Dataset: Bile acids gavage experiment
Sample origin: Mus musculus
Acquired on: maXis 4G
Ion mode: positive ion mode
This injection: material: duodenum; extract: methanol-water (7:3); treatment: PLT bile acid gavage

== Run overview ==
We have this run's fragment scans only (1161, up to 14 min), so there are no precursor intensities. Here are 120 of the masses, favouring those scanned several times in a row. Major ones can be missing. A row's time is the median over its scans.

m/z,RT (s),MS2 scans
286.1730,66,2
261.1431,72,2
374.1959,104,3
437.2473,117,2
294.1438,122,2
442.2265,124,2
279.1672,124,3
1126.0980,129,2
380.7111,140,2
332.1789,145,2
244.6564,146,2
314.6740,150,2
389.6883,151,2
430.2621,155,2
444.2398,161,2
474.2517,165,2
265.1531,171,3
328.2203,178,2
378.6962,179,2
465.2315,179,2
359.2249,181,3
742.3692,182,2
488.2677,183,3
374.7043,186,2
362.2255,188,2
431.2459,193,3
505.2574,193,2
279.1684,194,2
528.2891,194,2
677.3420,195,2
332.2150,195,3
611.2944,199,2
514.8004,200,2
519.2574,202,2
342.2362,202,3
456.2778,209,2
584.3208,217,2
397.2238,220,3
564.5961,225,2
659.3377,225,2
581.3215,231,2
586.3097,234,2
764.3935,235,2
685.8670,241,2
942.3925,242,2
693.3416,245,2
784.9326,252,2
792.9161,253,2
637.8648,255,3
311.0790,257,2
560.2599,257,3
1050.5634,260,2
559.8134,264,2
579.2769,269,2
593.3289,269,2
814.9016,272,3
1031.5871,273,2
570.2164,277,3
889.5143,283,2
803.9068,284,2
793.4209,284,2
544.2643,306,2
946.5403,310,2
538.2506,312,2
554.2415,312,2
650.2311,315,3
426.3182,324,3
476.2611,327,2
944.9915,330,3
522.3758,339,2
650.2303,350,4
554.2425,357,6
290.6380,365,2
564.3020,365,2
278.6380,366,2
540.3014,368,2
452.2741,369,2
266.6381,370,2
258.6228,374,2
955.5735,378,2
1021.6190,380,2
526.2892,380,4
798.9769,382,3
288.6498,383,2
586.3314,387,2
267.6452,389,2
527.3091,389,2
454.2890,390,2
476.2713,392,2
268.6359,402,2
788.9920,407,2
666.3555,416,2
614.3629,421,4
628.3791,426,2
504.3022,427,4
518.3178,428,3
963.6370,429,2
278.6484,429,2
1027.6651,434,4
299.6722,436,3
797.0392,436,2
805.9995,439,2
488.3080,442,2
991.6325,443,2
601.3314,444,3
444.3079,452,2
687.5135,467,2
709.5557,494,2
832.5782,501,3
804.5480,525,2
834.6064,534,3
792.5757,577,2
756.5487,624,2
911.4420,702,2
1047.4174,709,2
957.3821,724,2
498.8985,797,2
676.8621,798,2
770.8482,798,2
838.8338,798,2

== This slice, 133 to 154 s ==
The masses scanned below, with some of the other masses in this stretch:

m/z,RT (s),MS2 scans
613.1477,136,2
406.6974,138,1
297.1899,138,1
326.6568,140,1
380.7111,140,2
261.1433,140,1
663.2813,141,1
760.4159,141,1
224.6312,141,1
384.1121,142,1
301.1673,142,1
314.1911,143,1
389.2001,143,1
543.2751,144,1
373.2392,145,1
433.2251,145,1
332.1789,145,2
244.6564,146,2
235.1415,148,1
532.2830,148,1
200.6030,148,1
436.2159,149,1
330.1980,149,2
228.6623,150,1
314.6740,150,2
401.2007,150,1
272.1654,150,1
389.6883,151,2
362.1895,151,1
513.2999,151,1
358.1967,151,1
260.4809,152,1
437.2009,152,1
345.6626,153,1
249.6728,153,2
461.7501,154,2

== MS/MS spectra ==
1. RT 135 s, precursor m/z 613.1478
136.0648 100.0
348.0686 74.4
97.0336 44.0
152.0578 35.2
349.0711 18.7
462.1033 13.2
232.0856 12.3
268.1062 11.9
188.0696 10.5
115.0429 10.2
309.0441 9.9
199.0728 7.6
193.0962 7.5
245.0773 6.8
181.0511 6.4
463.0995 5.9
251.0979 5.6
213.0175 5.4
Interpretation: Likely formula C20H25N10O11P ([M+H]+, ion C20H26N10O11P+). Estimated probability 0.76. Class: Purine nucleotides.
Annotated peaks:
- m/z 232.0856 C8H15N3O3P+
Ranked candidates for C20H25N10O11P [M+H]+:
- Nc1nc2c(ncn2C2OC(COP(=O)(O)OC3C(CO)OC(n4cnc5c(N)ncnc54)C3O)C(O)C2O)c(=O)[nH]1: 0.21
- Nc1nc2c(ncn2C2OC(CO)C(OP(=O)(O)OCC3OC(n4cnc5c(N)ncnc54)C(O)C3O)C2O)c(=O)[nH]1: 0.19
- Nc1nc2c(ncn2C2OC(CO)C(O)C2OP(=O)(O)OCC2OC(n3cnc4c(N)ncnc43)C(O)C2O)c(=O)[nH]1: 0.13
- COC1OC(n2cnc3c(=O)[nH]c(N)nc32)C(O)C1OP(=O)(O)OCC1OC(n2cnc3c(N)ncnc32)C(O)C1O: 0.03
- other: 0.44

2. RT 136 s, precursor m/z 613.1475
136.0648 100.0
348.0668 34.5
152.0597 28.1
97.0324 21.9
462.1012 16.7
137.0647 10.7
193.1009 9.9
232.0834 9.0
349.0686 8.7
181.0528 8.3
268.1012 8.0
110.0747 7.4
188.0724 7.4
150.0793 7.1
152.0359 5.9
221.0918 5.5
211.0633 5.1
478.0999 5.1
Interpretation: Likely formula C20H25N10O11P ([M+H]+, ion C20H26N10O11P+). Estimated probability 0.89. Class: Purine nucleotides.
Annotated peaks:
- m/z 232.0834 C10H10N5O2+
- m/z 478.0999 C16H17N9O7P+ (C4H9NO4 lost)
Ranked candidates for C20H25N10O11P [M+H]+:
- Nc1nc2c(ncn2C2OC(CO)C(OP(=O)(O)OCC3OC(n4cnc5c(N)ncnc54)C(O)C3O)C2O)c(=O)[nH]1: 0.14
- Nc1nc2c(ncn2C2OC(CO)C(O)C2OP(=O)(O)OCC2OC(n3cnc4c(N)ncnc43)C(O)C2O)c(=O)[nH]1: 0.10
- Nc1nc2c(ncn2C2OC(COP(=O)(O)OC3C(CO)OC(n4cnc5c(N)ncnc54)C3O)C(O)C2O)c(=O)[nH]1: 0.08
- other: 0.68

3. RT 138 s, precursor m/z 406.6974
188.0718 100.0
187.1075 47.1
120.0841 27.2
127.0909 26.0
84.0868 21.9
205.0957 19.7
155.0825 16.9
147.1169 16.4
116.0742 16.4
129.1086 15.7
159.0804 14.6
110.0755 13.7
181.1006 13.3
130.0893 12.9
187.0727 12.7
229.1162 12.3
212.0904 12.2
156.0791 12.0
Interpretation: Low-mass fragments fit 147.1169 C11H15+.

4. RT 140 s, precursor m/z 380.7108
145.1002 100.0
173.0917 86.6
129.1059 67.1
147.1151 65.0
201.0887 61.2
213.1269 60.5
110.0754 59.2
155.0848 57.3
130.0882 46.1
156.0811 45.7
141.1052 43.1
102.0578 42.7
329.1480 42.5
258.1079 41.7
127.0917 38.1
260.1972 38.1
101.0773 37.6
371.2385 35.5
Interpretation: Low-mass fragments fit 173.0917 C7H13N2O3+, 156.0811 C11H10N+.

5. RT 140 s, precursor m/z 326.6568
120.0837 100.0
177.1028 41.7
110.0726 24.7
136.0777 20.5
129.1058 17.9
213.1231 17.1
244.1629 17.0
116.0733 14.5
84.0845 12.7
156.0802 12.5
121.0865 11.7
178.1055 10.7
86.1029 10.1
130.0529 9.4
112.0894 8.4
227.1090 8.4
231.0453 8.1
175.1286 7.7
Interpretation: Not annotated.

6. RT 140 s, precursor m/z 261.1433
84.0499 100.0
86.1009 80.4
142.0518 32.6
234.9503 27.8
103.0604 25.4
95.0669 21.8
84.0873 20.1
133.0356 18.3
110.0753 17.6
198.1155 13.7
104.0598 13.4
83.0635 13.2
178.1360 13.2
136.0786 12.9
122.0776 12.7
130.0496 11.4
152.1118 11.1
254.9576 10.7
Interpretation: Best ion formula, uncertain: C11H21N2O5+. This scan alone may not settle the call. Some main peaks are unassigned, so the spectrum may be mixed.

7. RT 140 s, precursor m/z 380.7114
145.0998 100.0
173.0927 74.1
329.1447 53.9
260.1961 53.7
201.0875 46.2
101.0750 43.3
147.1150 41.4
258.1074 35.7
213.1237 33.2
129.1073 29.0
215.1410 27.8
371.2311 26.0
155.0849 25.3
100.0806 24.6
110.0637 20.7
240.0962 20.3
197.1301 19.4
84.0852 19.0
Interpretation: Low-mass fragments fit 173.0927 C7H13N2O3+.

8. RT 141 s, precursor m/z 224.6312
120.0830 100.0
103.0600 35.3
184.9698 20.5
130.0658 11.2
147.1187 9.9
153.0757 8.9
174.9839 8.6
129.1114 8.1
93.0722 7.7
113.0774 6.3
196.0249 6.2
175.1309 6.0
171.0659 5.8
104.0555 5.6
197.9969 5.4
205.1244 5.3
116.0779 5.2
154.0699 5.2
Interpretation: Unassigned.

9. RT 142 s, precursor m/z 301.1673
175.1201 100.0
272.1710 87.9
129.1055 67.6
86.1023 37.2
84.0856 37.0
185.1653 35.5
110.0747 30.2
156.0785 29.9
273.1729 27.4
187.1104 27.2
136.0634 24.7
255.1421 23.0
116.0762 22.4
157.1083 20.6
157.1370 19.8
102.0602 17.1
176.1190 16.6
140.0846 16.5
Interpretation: Low-mass fragments fit 157.1083 C6H13N4O+.

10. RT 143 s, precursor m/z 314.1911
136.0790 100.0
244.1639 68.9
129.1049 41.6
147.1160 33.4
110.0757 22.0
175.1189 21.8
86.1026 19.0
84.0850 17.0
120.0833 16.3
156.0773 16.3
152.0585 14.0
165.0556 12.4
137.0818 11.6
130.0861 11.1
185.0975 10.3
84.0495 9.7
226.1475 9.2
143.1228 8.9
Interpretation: Low-mass fragments fit 130.0861 C6H12NO2+.

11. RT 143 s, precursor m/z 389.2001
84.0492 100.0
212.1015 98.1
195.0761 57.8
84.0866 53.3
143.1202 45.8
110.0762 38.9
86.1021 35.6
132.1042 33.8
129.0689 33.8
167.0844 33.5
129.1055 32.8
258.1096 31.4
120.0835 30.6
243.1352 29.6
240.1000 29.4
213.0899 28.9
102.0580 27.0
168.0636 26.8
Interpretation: Best ion formula, uncertain: C16H29N4O7+. This scan alone may not settle the call.

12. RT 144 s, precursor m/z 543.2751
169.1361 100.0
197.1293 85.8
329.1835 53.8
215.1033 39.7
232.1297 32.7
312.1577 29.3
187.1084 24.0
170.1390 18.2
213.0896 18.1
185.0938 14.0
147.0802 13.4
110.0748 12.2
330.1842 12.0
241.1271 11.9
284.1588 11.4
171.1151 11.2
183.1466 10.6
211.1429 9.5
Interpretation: Likely formula C23H38N6O9 ([M+H]+, ion C23H39N6O9+). Estimated probability 0.94. Class: Polypeptides.
Annotated peaks:
- m/z 147.0802 C10H11O+
- m/z 187.1084 C8H15N2O3+
- m/z 197.1293 C10H17N2O2+
- m/z 213.0896 C12H11N3O+•
- m/z 232.1297 C9H18N3O4+
- m/z 312.1577 C16H24O6+•
Ranked candidates for C23H38N6O9 [M+H]+:
- CC(C)C(N)C(=O)NC(CC(=O)O)C(=O)N1CCCC1C(=O)NC(C(=O)NC(CC(N)=O)C(=O)O)C(C)C (in silico): 0.10
- other: 0.90

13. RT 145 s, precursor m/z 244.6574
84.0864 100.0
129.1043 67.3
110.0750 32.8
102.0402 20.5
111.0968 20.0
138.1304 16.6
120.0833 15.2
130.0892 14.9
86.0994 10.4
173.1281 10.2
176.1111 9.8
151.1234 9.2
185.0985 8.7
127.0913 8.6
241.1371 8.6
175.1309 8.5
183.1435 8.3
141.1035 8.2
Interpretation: Unknown.

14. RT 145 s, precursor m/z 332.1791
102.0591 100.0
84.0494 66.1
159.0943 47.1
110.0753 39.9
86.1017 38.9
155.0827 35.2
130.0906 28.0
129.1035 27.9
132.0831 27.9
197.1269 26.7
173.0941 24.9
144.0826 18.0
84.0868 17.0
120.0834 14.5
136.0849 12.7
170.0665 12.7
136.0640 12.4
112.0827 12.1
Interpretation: Best ion formula, uncertain: C14H26N3O6+. This scan alone may not settle the call. Some main peaks are unassigned, so the spectrum may be mixed.

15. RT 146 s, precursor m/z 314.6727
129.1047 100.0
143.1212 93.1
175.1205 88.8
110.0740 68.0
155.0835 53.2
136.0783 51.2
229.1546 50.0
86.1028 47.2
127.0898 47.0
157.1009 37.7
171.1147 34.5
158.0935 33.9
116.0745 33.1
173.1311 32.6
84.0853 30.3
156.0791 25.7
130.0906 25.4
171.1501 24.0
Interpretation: No annotation.

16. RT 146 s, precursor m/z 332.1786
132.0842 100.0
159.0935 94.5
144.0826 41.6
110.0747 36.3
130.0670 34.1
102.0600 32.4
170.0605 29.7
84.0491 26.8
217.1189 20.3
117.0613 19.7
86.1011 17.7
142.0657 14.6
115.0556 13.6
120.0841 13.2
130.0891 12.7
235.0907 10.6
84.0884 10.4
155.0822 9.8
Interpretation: Best ion formula, uncertain: C14H26N3O6+. This scan alone may not settle the call. Some main peaks are unassigned, so the spectrum may be mixed.

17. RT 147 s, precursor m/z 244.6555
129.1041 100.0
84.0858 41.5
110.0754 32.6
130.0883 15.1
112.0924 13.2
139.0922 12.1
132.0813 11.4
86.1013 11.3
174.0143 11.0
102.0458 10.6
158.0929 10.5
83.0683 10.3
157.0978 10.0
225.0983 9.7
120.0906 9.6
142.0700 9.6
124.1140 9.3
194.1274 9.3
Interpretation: Unassigned.

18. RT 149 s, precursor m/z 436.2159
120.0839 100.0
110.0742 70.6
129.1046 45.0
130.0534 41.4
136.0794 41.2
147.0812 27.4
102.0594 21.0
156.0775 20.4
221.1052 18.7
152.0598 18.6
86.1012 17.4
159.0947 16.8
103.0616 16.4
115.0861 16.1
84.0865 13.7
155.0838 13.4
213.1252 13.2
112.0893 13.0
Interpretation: Best ion formula, uncertain: C20H30N5O6+. Some main peaks are unassigned, so the spectrum may be mixed.

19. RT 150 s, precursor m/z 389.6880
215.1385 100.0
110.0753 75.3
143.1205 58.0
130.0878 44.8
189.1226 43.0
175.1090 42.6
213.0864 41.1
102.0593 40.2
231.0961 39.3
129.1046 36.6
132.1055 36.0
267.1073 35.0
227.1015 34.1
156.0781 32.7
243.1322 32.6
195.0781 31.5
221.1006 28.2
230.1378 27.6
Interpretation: No annotation.

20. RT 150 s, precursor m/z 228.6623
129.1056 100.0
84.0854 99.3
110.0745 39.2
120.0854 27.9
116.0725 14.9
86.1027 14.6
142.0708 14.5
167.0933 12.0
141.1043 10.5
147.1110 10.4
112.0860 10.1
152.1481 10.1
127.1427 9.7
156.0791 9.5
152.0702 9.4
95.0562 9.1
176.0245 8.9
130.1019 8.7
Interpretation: Unassigned.

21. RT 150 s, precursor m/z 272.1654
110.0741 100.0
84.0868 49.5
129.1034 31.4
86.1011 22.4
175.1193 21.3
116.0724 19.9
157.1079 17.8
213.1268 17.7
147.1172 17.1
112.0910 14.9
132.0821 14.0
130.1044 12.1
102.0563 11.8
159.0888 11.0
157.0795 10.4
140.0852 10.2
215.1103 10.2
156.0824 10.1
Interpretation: Low-mass fragments fit 147.1172 C11H15+.

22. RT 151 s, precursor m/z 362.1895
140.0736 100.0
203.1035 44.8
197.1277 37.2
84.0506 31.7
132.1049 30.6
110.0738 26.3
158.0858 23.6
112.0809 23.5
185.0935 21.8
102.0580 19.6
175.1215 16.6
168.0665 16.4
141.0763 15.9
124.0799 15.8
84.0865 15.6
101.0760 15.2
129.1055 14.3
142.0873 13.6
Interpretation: The ion is C15H28N3O7+. This scan alone may not settle the call. Some main peaks are unassigned, so the spectrum may be mixed.

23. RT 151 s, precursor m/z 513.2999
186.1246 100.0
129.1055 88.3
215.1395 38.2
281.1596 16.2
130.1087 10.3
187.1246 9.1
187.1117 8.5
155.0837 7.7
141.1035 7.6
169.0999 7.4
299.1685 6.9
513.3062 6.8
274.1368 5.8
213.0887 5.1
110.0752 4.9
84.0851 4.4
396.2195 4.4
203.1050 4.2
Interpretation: Likely formula C23H40N6O7 ([M+H]+, ion C23H41N6O7+). Estimated probability 0.79.
Annotated peaks:
- m/z 186.1246 C8H16N3O2+
- m/z 187.1117 C13H15O+
- m/z 203.1050 C9H11N6+
- m/z 213.0887 C10H9N6+
- m/z 215.1395 C10H19N2O3+
- m/z 274.1368 C6H20N5O7+
- m/z 281.1596 C12H25O7+
- m/z 299.1685 C8H23N6O6+
- m/z 513.3062 C23H41N6O7+ (precursor)
Ranked candidates for C23H40N6O7 [M+H]+:
- CC(=O)NC(C)C(=O)NCC(=O)NC(CCCCN)C(=O)N1CCCC1C(=O)NC(C(=O)O)C(C)C (in silico): 0.13
- other: 0.87

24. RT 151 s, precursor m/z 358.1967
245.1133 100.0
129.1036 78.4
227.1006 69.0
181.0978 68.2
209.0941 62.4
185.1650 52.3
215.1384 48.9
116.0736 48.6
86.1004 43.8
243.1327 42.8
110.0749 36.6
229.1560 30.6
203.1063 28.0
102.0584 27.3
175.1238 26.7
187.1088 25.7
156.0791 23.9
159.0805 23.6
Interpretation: Precursor loses C5H7NO3 to 229.1560.

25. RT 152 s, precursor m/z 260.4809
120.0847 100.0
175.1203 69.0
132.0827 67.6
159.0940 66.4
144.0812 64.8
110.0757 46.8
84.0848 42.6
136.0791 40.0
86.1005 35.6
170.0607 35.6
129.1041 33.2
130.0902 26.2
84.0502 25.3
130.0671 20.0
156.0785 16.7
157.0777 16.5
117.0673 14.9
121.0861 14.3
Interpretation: Not annotated.

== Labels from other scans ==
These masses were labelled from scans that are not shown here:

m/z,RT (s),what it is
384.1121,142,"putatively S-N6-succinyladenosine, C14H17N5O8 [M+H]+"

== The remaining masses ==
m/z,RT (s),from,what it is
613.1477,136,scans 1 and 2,probably C20H25N10O11P [M+H]+
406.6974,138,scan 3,no label
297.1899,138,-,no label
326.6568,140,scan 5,no label
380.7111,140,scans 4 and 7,no label
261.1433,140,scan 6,tentatively C11H21N2O5+ (the spectrum may be mixed)
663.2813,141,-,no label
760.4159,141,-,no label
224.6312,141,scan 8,no label
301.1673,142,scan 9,no label
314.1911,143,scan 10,no label
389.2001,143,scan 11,tentatively C16H29N4O7+
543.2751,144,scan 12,probably C23H38N6O9 [M+H]+
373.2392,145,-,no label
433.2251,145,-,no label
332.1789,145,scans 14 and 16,tentatively C14H26N3O6+ (the spectrum may be mixed)
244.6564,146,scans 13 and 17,no label
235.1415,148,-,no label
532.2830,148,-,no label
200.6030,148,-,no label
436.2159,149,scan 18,tentatively C20H30N5O6+ (the spectrum may be mixed)
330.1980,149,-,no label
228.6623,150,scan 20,no label
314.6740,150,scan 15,no label
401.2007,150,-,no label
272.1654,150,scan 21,no label
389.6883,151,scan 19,no label
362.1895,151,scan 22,probably C15H28N3O7+ (the spectrum may be mixed)
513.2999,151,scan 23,probably C23H40N6O7 [M+H]+
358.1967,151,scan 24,no label
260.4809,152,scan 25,no label
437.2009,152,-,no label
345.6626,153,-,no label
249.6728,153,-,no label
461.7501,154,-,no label